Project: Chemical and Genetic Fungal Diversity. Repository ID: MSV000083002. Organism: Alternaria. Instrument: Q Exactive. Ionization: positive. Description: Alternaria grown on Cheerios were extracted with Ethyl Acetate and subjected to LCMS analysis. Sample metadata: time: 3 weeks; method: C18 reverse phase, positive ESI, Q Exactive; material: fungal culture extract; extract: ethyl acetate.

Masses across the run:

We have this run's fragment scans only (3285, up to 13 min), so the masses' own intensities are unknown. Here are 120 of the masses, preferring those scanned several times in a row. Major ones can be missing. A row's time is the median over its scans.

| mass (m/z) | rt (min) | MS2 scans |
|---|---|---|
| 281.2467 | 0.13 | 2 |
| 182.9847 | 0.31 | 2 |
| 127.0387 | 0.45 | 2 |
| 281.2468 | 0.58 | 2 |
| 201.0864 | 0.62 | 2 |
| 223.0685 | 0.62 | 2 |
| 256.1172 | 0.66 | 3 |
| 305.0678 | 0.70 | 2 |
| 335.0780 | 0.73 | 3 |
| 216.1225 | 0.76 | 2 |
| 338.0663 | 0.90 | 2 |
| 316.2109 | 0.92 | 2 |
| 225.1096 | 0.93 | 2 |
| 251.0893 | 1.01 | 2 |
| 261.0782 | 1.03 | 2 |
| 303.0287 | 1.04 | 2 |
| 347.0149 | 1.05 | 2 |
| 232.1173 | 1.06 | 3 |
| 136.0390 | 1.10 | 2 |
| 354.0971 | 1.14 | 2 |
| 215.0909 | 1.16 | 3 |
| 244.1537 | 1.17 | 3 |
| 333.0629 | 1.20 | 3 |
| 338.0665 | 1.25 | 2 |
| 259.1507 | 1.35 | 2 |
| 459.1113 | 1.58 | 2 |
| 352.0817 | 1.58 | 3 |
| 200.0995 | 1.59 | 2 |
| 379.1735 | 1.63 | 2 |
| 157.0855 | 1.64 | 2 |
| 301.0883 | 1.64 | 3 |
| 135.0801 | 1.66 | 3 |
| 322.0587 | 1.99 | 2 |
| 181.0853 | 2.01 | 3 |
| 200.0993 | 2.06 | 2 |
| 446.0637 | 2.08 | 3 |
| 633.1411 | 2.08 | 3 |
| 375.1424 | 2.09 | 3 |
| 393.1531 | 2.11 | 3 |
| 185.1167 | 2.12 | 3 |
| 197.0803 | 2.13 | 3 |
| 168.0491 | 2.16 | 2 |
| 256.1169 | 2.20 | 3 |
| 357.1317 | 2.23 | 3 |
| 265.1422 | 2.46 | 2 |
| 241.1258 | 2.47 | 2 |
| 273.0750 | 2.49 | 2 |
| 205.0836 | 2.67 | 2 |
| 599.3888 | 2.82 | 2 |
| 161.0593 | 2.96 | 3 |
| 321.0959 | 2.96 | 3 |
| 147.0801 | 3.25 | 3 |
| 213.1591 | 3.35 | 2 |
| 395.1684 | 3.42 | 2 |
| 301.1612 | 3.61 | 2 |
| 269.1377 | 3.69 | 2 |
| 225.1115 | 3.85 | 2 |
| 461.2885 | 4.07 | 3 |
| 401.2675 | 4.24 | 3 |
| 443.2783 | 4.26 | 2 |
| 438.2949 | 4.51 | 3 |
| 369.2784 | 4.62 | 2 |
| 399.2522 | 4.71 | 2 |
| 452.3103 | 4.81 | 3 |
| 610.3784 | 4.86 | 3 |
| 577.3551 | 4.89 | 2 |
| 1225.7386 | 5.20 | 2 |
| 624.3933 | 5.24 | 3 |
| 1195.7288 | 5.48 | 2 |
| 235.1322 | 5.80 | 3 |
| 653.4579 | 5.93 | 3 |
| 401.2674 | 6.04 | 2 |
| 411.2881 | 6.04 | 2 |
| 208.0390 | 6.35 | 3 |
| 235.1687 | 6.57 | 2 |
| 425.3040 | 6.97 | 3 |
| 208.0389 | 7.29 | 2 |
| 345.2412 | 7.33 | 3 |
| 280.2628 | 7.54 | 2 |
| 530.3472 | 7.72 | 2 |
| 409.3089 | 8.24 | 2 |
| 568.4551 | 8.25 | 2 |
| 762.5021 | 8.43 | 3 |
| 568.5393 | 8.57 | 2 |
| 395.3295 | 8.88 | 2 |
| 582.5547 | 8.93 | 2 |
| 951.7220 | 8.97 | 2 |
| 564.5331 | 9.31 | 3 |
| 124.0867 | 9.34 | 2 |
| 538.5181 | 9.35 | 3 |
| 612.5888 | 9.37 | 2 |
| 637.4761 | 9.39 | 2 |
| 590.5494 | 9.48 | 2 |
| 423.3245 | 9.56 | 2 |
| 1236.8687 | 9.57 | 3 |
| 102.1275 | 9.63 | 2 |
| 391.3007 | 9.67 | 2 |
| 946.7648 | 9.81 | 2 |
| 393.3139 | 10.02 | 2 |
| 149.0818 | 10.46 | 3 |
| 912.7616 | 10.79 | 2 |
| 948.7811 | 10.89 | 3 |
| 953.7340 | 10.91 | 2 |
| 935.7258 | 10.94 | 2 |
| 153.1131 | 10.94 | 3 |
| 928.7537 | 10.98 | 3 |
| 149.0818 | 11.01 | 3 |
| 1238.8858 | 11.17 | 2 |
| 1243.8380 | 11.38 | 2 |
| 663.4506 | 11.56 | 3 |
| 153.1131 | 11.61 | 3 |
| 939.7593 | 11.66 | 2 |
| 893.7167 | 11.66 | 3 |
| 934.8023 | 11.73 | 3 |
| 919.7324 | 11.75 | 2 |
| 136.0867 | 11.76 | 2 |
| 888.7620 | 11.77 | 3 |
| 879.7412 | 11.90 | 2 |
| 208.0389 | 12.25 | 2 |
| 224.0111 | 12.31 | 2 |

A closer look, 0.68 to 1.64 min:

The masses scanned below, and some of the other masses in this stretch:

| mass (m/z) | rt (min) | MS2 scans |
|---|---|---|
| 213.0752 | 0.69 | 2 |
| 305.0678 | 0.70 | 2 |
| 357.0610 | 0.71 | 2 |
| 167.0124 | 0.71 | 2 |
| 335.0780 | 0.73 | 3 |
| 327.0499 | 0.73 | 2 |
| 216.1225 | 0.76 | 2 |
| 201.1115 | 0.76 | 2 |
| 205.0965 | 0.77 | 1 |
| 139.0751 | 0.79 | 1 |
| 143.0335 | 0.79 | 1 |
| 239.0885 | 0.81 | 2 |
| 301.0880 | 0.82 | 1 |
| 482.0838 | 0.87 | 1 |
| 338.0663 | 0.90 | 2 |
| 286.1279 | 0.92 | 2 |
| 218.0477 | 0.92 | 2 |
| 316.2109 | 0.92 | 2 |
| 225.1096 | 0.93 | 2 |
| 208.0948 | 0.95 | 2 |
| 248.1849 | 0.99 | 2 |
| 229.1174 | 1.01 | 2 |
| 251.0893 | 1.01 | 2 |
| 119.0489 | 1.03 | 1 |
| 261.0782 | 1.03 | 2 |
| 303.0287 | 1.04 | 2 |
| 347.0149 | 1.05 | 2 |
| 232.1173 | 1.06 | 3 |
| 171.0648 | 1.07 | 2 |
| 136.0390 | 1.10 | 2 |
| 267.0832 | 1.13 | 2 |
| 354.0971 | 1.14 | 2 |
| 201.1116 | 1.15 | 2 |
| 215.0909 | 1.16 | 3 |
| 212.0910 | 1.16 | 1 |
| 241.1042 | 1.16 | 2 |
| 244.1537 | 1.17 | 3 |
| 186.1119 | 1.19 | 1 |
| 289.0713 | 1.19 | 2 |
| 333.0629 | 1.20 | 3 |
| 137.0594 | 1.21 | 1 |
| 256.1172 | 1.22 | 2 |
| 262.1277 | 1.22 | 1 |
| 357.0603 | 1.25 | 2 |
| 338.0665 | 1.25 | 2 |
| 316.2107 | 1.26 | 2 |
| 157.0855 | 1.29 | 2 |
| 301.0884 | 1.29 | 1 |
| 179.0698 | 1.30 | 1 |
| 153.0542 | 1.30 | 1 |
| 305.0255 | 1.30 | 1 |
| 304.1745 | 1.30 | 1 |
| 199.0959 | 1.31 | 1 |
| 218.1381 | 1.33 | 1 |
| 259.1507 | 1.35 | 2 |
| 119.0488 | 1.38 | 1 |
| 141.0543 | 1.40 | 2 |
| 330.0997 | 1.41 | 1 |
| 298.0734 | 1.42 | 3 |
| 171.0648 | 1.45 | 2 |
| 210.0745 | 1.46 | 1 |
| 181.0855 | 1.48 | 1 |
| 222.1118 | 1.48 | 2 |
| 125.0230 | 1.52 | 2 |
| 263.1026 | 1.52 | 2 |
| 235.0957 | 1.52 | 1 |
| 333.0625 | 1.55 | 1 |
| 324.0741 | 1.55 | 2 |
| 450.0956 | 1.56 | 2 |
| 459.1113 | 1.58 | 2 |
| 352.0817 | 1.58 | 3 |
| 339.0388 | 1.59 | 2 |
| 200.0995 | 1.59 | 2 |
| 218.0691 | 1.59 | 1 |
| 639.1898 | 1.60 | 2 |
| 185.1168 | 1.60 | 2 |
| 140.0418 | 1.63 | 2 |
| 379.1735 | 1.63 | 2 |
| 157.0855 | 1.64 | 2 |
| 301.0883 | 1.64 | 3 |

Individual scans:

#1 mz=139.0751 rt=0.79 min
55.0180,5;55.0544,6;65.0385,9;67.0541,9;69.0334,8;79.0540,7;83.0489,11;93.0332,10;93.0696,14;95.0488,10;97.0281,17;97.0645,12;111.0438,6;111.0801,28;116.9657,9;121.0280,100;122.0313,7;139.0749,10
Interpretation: The ion is C8H11O2+.

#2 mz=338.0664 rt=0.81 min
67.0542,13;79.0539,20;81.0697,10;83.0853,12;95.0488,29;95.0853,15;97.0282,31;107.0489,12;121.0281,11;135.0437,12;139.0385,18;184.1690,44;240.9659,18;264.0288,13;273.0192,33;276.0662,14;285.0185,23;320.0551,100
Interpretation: Ion C12H18Cl2N3O4+, likely [M+NH4]+ of C12H14Cl2N2O4; structure open. This scan alone may not settle the call.
Peak formulas, by exact mass: 320.0551: C12H16Cl2N3O3+ | 285.0185: C12H11Cl2N2O2+ | 276.0662: C11H16Cl2N3O+ | 273.0192: C11H11Cl2N2O2+ | 264.0288: C9H12Cl2N3O2+ | 139.0385: C7H7O3+ | 135.0437: C8H7O2+ | 121.0281: C7H5O2+ | 107.0489: C7H7O+ | 97.0282: C5H5O2+ | 95.0853: C7H11+ | 95.0488: C6H7O+ | 83.0853: C6H11+ | 81.0697: C6H9+ | 79.0539: C6H7+ | 67.0542: C5H7+
Structure candidates for C12H14Cl2N2O4 [M+NH4]+, most likely first: 0.13 NC(=O)c1ccc(C(O)C(CO)NC(=O)C(Cl)Cl)cc1 | 0.09 O=CNc1ccc(C(O)C(CO)NC(=O)C(Cl)Cl)cc1 (in silico) | 0.78 not listed

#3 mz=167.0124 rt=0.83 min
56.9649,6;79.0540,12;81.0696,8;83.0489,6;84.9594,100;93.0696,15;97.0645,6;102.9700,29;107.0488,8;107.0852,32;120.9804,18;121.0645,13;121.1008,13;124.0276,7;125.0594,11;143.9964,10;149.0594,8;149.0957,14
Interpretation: Likely inorganic or metal-containing ion. This scan alone may not settle the call.

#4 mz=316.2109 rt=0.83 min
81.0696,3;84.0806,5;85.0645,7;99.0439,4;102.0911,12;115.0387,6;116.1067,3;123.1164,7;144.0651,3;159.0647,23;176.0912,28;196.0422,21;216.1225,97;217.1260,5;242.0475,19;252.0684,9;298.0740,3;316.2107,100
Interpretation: Tentatively COC(=O)CCC(=O)OCCN1C(C)(C)CC(O)CC1(C)C (C16H29NO5, [M+H]+).
Peak formulas, by exact mass: 316.2107: C16H30NO5+ (precursor) | 216.1225: C10H18NO4+ | 176.0912: C7H14NO4+ | 159.0647: C7H11O4+ | 123.1164: C9H15+ | 115.0387: C5H7O3+ | 102.0911: C5H12NO+ | 85.0645: C5H9O+ | 84.0806: C5H10N+
Structure candidates for C16H29NO5 [M+H]+, most likely first: 0.63 COC(=O)CCC(=O)OCCN1C(C)(C)CC(O)CC1(C)C | 0.06 C=C(CC(=O)OC)OOCCN1C(C)(C)CC(O)CC1(C)C | 0.03 COC(=O)CCC(=O)OCCN1C(C)(C)CCC(O)C1(C)C | 0.28 not listed

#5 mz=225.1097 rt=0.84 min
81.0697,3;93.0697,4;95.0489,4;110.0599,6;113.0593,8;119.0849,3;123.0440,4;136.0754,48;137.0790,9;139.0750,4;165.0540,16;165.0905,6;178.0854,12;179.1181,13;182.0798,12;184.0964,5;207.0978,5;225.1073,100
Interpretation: Fragments with one fitting formula: 119.0849 C9H11+, 113.0593 C6H9O2+, 81.0697 C6H9+. No formula scored well. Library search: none.

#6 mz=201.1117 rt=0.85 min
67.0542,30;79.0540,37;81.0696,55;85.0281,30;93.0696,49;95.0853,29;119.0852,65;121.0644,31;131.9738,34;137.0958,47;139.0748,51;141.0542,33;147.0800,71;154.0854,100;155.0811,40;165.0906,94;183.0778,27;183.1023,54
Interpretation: The ion is C10H17O4+.
Peak formulas, by exact mass: 165.0906: C10H13O2+ | 147.0800: C10H11O+ | 141.0542: C7H9O3+ | 139.0748: C8H11O2+ | 137.0958: C9H13O+ | 121.0644: C8H9O+ | 119.0852: C9H11+ | 95.0853: C7H11+ | 93.0696: C7H9+ | 85.0281: C4H5O2+ | 81.0696: C6H9+ | 79.0540: C6H7+ | 67.0542: C5H7+

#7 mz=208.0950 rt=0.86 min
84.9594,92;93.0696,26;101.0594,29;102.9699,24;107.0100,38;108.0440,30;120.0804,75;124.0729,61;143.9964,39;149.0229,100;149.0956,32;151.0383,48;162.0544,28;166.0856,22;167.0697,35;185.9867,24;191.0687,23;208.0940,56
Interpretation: Neutral losses: NH3 to 191.0687, C2H2O to 166.0856, C2H6O to 162.0544, C3H9N to 149.0229. Fragments with one fitting formula: 149.0956 C10H13O+, 120.0804 C8H10N+, 108.0440 C6H6NO+, 101.0594 C5H9O2+, 93.0696 C7H9+. Possible markers: 120.0804 (phenylalanine immonium). No formula scored well. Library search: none.

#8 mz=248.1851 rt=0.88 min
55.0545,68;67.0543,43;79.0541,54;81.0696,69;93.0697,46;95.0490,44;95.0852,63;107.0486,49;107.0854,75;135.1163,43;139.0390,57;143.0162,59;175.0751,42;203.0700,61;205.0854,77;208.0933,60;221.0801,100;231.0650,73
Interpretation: Tentative composition C12H26NO4+. This scan alone may not settle the call.
Peak formulas, by exact mass: 135.1163: C10H15+ | 107.0854: C8H11+ | 107.0486: C7H7O+ | 95.0852: C7H11+ | 95.0490: C6H7O+ | 93.0697: C7H9+ | 81.0696: C6H9+ | 79.0541: C6H7+ | 67.0543: C5H7+ | 55.0545: C4H7+

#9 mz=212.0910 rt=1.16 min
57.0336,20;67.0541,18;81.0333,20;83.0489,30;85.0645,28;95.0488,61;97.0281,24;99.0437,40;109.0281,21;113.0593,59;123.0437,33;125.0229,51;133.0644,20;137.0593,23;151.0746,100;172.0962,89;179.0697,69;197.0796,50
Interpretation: The ion is C10H14NO4+.
Peak formulas, by exact mass: 151.0746: C9H11O2+ | 137.0593: C8H9O2+ | 133.0644: C9H9O+ | 125.0229: C6H5O3+ | 123.0437: C7H7O2+ | 113.0593: C6H9O2+ | 109.0281: C6H5O2+ | 99.0437: C5H7O2+ | 97.0281: C5H5O2+ | 95.0488: C6H7O+ | 85.0645: C5H9O+ | 83.0489: C5H7O+ | 81.0333: C5H5O+ | 67.0541: C5H7+ | 57.0336: C3H5O+

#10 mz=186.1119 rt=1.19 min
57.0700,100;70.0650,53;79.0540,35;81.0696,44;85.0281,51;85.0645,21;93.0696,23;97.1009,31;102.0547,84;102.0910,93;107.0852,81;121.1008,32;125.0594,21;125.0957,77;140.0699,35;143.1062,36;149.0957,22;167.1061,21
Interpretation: The ion is C9H16NO3+.
Peak formulas, by exact mass: 143.1062: C8H15O2+ | 140.0699: C7H10NO2+ | 125.0957: C8H13O+ | 125.0594: C7H9O2+ | 107.0852: C8H11+ | 102.0910: C5H12NO+ | 102.0547: C4H8NO2+ | 97.1009: C7H13+ | 93.0696: C7H9+ | 85.0645: C5H9O+ | 85.0281: C4H5O2+ | 81.0696: C6H9+ | 79.0540: C6H7+ | 70.0650: C4H8N+ | 57.0700: C4H9+

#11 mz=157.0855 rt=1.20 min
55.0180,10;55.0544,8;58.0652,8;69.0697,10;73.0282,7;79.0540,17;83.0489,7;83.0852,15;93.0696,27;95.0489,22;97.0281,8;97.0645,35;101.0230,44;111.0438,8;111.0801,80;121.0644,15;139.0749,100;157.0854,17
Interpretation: Ion C8H13O3+, likely [M+H]+ of C8H12O3; structure open.
Peak formulas, by exact mass: 157.0854: C8H13O3+ (precursor) | 139.0749: C8H11O2+ | 121.0644: C8H9O+ | 111.0801: C7H11O+ | 111.0438: C6H7O2+ | 101.0230: C4H5O3+ | 97.0645: C6H9O+ | 97.0281: C5H5O2+ | 95.0489: C6H7O+ | 93.0696: C7H9+ | 83.0852: C6H11+ | 83.0489: C5H7O+ | 79.0540: C6H7+ | 73.0282: C3H5O2+ | 69.0697: C5H9+ | 55.0544: C4H7+ | 55.0180: C3H3O+

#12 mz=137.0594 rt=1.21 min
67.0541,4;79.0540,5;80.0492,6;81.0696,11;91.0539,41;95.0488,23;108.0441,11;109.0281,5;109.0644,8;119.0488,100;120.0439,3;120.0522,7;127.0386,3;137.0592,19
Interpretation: The ion is C8H9O2+.
Peak formulas, by exact mass: 137.0592: C8H9O2+ (precursor) | 119.0488: C8H7O+ | 109.0644: C7H9O+ | 109.0281: C6H5O2+ | 95.0488: C6H7O+ | 91.0539: C7H7+ | 81.0696: C6H9+ | 79.0540: C6H7+ | 67.0541: C5H7+

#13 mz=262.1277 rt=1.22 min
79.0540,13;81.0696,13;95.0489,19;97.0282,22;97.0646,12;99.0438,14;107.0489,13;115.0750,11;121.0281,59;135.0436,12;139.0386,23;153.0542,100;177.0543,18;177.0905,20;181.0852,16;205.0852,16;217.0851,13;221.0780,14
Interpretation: Ion C11H20NO6+, likely [M+NH4]+ of C11H16O6; structure open.
Peak formulas, by exact mass: 181.0852: C10H13O3+ | 177.0543: C10H9O3+ | 153.0542: C8H9O3+ | 139.0386: C7H7O3+ | 135.0436: C8H7O2+ | 121.0281: C7H5O2+ | 115.0750: C6H11O2+ | 107.0489: C7H7O+ | 99.0438: C5H7O2+ | 97.0646: C6H9O+ | 97.0282: C5H5O2+ | 95.0489: C6H7O+ | 81.0696: C6H9+ | 79.0540: C6H7+

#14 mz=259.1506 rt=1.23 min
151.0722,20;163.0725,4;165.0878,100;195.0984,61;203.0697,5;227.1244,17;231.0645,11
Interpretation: Ion C9H19N6O3+, likely [M+H]+ of C9H18N6O3; structure open.
Peak formulas, by exact mass: 227.1244: C8H15N6O2+ | 195.0984: C7H11N6O+ | 165.0878: C6H9N6+ | 163.0725: C6H7N6+
Structure candidates for C9H18N6O3 [M+H]+, most likely first: 0.45 COCNc1nc(NCOC)nc(NCOC)n1 | 0.24 COCNc1nc(N)nc(N(COC)COC)n1 | 0.31 not listed

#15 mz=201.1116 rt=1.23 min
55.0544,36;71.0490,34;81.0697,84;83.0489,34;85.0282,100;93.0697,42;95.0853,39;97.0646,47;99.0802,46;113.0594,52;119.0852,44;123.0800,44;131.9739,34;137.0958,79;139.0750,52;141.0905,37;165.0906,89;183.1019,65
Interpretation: The ion is C10H17O4+.
Peak formulas, by exact mass: 183.1019: C10H15O3+ | 165.0906: C10H13O2+ | 141.0905: C8H13O2+ | 139.0750: C8H11O2+ | 137.0958: C9H13O+ | 123.0800: C8H11O+ | 119.0852: C9H11+ | 113.0594: C6H9O2+ | 99.0802: C6H11O+ | 97.0646: C6H9O+ | 95.0853: C7H11+ | 93.0697: C7H9+ | 85.0282: C4H5O2+ | 83.0489: C5H7O+ | 81.0697: C6H9+ | 71.0490: C4H7O+ | 55.0544: C4H7+

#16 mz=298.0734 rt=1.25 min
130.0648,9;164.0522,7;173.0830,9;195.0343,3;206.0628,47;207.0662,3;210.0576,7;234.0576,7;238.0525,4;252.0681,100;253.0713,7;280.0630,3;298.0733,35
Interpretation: Ion C13H16NO5S+, likely [M+H]+ of C13H15NO5S; structure open.
Peak formulas, by exact mass: 298.0733: C13H16NO5S+ (precursor) | 252.0681: C12H14NO3S+ | 234.0576: C12H12NO2S+ | 210.0576: C10H12NO2S+ | 206.0628: C11H12NOS+ | 164.0522: C9H10NS+ | 130.0648: C9H8N+

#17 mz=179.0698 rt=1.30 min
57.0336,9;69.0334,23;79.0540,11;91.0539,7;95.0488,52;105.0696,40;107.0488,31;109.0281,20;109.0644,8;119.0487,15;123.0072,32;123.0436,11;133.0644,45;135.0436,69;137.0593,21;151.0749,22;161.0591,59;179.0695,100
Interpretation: The ion is C10H11O3+.
Peak formulas, by exact mass: 179.0695: C10H11O3+ (precursor) | 161.0591: C10H9O2+ | 151.0749: C9H11O2+ | 137.0593: C8H9O2+ | 135.0436: C8H7O2+ | 133.0644: C9H9O+ | 123.0436: C7H7O2+ | 119.0487: C8H7O+ | 109.0644: C7H9O+ | 109.0281: C6H5O2+ | 107.0488: C7H7O+ | 105.0696: C8H9+ | 95.0488: C6H7O+ | 91.0539: C7H7+ | 79.0540: C6H7+ | 69.0334: C4H5O+ | 57.0336: C3H5O+

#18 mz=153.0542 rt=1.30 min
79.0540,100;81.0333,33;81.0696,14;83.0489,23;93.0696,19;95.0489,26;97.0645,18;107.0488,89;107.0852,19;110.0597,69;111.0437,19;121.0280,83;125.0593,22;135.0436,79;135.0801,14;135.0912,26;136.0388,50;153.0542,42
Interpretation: The ion is C8H9O3+.
Peak formulas, by exact mass: 153.0542: C8H9O3+ (precursor) | 135.0436: C8H7O2+ | 125.0593: C7H9O2+ | 121.0280: C7H5O2+ | 111.0437: C6H7O2+ | 107.0488: C7H7O+ | 97.0645: C6H9O+ | 95.0489: C6H7O+ | 83.0489: C5H7O+ | 81.0696: C6H9+ | 81.0333: C5H5O+ | 79.0540: C6H7+

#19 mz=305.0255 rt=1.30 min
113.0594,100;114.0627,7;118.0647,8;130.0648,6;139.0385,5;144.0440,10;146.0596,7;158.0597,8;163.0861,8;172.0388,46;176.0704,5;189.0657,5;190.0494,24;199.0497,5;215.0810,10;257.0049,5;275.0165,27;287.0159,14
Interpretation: Neutral losses: H2O to 287.0159. Fragments with one fitting formula: 139.0385 C7H7O3+. No formula scored well. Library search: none.

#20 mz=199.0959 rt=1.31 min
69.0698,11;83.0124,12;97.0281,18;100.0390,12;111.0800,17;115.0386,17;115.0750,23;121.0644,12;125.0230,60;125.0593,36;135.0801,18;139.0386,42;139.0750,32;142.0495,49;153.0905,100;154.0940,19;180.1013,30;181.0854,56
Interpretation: Ion C10H15O4+, likely [M+H]+ of C10H14O4; structure open.
Peak formulas, by exact mass: 181.0854: C10H13O3+ | 153.0905: C9H13O2+ | 139.0750: C8H11O2+ | 139.0386: C7H7O3+ | 135.0801: C9H11O+ | 125.0593: C7H9O2+ | 125.0230: C6H5O3+ | 121.0644: C8H9O+ | 115.0750: C6H11O2+ | 115.0386: C5H7O3+ | 111.0800: C7H11O+ | 97.0281: C5H5O2+ | 83.0124: C4H3O2+ | 69.0698: C5H9+

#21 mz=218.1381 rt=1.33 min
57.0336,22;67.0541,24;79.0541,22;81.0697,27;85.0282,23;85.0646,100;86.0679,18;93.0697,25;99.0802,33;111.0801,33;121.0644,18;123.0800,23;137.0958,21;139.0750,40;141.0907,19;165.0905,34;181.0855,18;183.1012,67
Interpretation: The ion is C10H20NO4+.
Peak formulas, by exact mass: 183.1012: C10H15O3+ | 165.0905: C10H13O2+ | 141.0907: C8H13O2+ | 139.0750: C8H11O2+ | 137.0958: C9H13O+ | 123.0800: C8H11O+ | 121.0644: C8H9O+ | 111.0801: C7H11O+ | 99.0802: C6H11O+ | 93.0697: C7H9+ | 85.0646: C5H9O+ | 85.0282: C4H5O2+ | 81.0697: C6H9+ | 79.0541: C6H7+ | 67.0541: C5H7+ | 57.0336: C3H5O+

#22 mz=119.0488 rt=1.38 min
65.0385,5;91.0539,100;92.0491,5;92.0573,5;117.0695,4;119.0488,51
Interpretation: The ion is C8H7O+.
Peak formulas, by exact mass: 119.0488: C8H7O+ (precursor) | 91.0539: C7H7+ | 65.0385: C5H5+

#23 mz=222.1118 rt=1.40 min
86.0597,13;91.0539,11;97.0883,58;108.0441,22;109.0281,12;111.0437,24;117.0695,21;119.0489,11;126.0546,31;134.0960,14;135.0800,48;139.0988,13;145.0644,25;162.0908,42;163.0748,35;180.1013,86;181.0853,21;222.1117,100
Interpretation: The ion is C12H16NO3+.
Peak formulas, by exact mass: 222.1117: C12H16NO3+ (precursor) | 181.0853: C10H13O3+ | 180.1013: C10H14NO2+ | 163.0748: C10H11O2+ | 162.0908: C10H12NO+ | 145.0644: C10H9O+ | 135.0800: C9H11O+ | 134.0960: C9H12N+ | 126.0546: C6H8NO2+ | 119.0489: C8H7O+ | 117.0695: C9H9+ | 111.0437: C6H7O2+ | 109.0281: C6H5O2+ | 108.0441: C6H6NO+ | 91.0539: C7H7+ | 86.0597: C4H8NO+

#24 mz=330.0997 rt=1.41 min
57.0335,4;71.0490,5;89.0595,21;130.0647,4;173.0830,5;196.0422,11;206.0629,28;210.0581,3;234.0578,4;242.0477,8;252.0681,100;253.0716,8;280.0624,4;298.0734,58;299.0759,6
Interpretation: Ion C14H20NO6S+, likely [M+H]+ of C14H19NO6S; structure open.
Peak formulas, by exact mass: 298.0734: C13H16NO5S+ | 252.0681: C12H14NO3S+ | 242.0477: C10H12NO4S+ | 206.0629: C11H12NOS+ | 196.0422: C9H10NO2S+ | 130.0647: C9H8N+ | 89.0595: C4H9O2+ | 71.0490: C4H7O+ | 57.0335: C3H5O+

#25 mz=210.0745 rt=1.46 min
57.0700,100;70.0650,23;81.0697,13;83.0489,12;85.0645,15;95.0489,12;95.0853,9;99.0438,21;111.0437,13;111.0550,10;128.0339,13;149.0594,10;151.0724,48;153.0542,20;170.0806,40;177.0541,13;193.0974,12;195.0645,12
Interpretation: Tentative composition C10H12NO4+. This scan alone may not settle the call.
Peak formulas, by exact mass: 153.0542: C8H9O3+ | 149.0594: C9H9O2+ | 128.0339: C5H6NO3+ | 111.0437: C6H7O2+ | 99.0438: C5H7O2+ | 95.0853: C7H11+ | 95.0489: C6H7O+ | 85.0645: C5H9O+ | 83.0489: C5H7O+ | 81.0697: C6H9+ | 70.0650: C4H8N+ | 57.0700: C4H9+

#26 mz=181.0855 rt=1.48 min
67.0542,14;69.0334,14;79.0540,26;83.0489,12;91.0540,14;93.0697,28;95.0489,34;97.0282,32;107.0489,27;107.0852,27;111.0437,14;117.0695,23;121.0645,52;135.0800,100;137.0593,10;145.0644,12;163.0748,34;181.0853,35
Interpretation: The ion is C10H13O3+.
Peak formulas, by exact mass: 181.0853: C10H13O3+ (precursor) | 163.0748: C10H11O2+ | 145.0644: C10H9O+ | 137.0593: C8H9O2+ | 135.0800: C9H11O+ | 121.0645: C8H9O+ | 117.0695: C9H9+ | 111.0437: C6H7O2+ | 107.0852: C8H11+ | 107.0489: C7H7O+ | 97.0282: C5H5O2+ | 95.0489: C6H7O+ | 93.0697: C7H9+ | 91.0540: C7H7+ | 83.0489: C5H7O+ | 79.0540: C6H7+ | 69.0334: C4H5O+ | 67.0542: C5H7+

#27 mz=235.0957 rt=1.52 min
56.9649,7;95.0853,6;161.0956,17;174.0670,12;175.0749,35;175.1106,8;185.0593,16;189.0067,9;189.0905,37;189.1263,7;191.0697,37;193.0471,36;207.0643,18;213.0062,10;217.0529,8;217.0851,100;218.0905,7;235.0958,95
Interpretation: Ion C13H15O4+, likely [M+H]+ of C13H14O4; structure open.
Peak formulas, by exact mass: 235.0958: C13H15O4+ (precursor) | 217.0851: C13H13O3+ | 207.0643: C11H11O4+ | 191.0697: C11H11O3+ | 189.0905: C12H13O2+ | 185.0593: C12H9O2+ | 175.0749: C11H11O2+ | 174.0670: C11H10O2+• | 161.0956: C11H13O+ | 95.0853: C7H11+

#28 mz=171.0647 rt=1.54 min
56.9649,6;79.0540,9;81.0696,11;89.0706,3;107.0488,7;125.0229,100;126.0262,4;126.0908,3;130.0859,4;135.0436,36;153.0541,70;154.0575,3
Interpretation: Ion C8H11O4+, likely [M+H]+ of C8H10O4; structure open.
Peak formulas, by exact mass: 153.0541: C8H9O3+ | 135.0436: C8H7O2+ | 125.0229: C6H5O3+ | 107.0488: C7H7O+ | 81.0696: C6H9+ | 79.0540: C6H7+

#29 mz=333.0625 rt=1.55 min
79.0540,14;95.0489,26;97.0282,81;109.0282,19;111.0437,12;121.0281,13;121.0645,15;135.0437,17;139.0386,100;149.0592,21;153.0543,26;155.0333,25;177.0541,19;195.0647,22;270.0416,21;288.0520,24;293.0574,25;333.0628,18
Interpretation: Probably not a sample metabolite as such: calcium adduct ion, CaC15H17O6+.

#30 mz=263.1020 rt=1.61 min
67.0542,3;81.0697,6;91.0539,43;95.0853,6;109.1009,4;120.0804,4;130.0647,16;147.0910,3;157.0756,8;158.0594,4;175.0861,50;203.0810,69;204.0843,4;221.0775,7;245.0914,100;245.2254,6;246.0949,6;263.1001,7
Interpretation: Ion C13H15N2O4+, likely [M+H]+ of C13H14N2O4; structure open.
Peak formulas, by exact mass: 263.1001: C13H15N2O4+ (precursor) | 245.0914: C13H13N2O3+ | 203.0810: C11H11N2O2+ | 175.0861: C10H11N2O+ | 158.0594: C10H8NO+ | 157.0756: C10H9N2+ | 130.0647: C9H8N+ | 95.0853: C7H11+ | 91.0539: C7H7+ | 81.0697: C6H9+
Structure candidates for C13H14N2O4 [M+H]+, most likely first: 0.46 O=C(O)CC1NC(=O)C(Cc2ccccc2)NC1=O | 0.54 not listed

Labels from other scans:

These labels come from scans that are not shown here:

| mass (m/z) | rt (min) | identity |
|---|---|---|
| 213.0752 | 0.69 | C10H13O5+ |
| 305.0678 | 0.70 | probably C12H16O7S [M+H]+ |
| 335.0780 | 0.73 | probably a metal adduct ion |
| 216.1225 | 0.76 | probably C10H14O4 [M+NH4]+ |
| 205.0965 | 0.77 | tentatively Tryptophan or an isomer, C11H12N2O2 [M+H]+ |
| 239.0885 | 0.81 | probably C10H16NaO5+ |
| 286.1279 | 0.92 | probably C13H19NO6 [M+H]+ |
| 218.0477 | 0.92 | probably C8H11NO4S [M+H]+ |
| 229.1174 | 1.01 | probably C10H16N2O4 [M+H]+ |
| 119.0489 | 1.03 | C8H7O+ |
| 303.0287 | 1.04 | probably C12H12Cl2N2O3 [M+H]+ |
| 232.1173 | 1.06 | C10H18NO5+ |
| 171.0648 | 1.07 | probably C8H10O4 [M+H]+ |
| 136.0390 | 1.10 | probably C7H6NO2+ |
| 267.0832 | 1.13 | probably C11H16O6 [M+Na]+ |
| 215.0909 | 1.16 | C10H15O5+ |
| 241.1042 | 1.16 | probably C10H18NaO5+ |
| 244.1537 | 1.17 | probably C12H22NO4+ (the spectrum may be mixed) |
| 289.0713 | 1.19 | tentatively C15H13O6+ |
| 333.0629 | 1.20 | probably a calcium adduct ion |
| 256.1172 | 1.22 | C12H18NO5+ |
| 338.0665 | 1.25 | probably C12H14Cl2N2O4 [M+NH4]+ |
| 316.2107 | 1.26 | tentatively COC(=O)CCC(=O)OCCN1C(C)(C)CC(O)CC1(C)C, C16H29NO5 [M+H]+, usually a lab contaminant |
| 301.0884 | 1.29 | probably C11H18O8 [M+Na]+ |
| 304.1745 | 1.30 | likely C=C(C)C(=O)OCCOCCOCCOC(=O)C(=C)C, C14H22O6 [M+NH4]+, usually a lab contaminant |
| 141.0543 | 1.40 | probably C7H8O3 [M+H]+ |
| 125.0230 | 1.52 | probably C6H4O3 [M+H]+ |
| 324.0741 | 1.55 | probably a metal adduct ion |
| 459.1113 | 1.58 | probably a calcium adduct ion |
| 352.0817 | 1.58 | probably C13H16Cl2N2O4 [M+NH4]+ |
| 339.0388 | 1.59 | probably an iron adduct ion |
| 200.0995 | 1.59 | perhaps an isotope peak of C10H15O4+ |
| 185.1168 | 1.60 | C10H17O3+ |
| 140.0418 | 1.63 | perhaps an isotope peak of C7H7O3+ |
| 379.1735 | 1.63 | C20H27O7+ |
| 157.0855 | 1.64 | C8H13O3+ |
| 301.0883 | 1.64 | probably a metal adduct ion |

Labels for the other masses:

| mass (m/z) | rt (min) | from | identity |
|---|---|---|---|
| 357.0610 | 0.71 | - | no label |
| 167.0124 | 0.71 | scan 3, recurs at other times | probably an inorganic or metal-containing ion (perhaps background, or a peak's tail) |
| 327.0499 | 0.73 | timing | probably [M+Na]+ of the molecule that gives 305.0678 (C12H16O7S) |
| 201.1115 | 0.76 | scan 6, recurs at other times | C10H17O4+ (perhaps background, or a peak's tail) |
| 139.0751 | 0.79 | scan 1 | probably C8H11O2+ |
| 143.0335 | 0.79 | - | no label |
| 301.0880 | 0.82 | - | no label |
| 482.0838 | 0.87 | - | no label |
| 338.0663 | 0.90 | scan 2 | probably C12H14Cl2N2O4 [M+NH4]+ |
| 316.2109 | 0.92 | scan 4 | tentatively COC(=O)CCC(=O)OCCN1C(C)(C)CC(O)CC1(C)C, C16H29NO5 [M+H]+, usually a lab contaminant |
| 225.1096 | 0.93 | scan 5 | no label |
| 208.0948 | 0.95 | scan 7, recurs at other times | no label (perhaps background, or a peak's tail) |
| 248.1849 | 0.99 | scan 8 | tentatively C12H26NO4+ |
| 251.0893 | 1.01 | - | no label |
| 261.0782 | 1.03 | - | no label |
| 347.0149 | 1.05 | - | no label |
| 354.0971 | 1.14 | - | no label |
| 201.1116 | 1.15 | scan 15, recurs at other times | C10H17O4+ (perhaps background, or a peak's tail) |
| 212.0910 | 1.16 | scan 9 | C10H14NO4+ |
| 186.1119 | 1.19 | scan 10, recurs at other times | C9H16NO3+ (perhaps background, or a peak's tail) |
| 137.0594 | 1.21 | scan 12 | C8H9O2+ |
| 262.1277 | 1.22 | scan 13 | probably C11H16O6 [M+NH4]+ |
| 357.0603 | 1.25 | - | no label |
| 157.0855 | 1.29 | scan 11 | probably C8H12O3 [M+H]+ |
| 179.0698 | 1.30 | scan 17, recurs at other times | C10H11O3+ (perhaps background, or a peak's tail) |
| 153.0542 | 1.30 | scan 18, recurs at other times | C8H9O3+ (perhaps background, or a peak's tail) |
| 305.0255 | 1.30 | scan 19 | no label |
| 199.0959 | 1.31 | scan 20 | probably C10H14O4 [M+H]+ |
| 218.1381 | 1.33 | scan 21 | C10H20NO4+ |
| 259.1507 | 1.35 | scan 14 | probably C9H18N6O3 [M+H]+ |
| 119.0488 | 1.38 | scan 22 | C8H7O+ |
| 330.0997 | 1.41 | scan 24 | probably C14H19NO6S [M+H]+ |
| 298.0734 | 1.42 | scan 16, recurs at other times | probably C13H15NO5S [M+H]+ (perhaps background, or a peak's tail) |
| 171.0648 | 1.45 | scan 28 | probably C8H10O4 [M+H]+ |
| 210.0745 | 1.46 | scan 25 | tentatively C10H12NO4+ |
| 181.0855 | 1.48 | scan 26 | C10H13O3+ |
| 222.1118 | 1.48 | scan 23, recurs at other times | C12H16NO3+ (perhaps background, or a peak's tail) |
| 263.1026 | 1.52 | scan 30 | probably C13H14N2O4 [M+H]+ |
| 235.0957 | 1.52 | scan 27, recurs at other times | probably C13H14O4 [M+H]+ (perhaps background, or a peak's tail) |
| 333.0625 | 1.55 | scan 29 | probably a calcium adduct ion |
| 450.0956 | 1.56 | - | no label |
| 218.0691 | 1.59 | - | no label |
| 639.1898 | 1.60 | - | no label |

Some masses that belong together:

- At 0.70 min, 2 masses probably come from one molecule, C12H16O7S: 305.0678 [M+H]+ and 327.0499 [M+Na]+.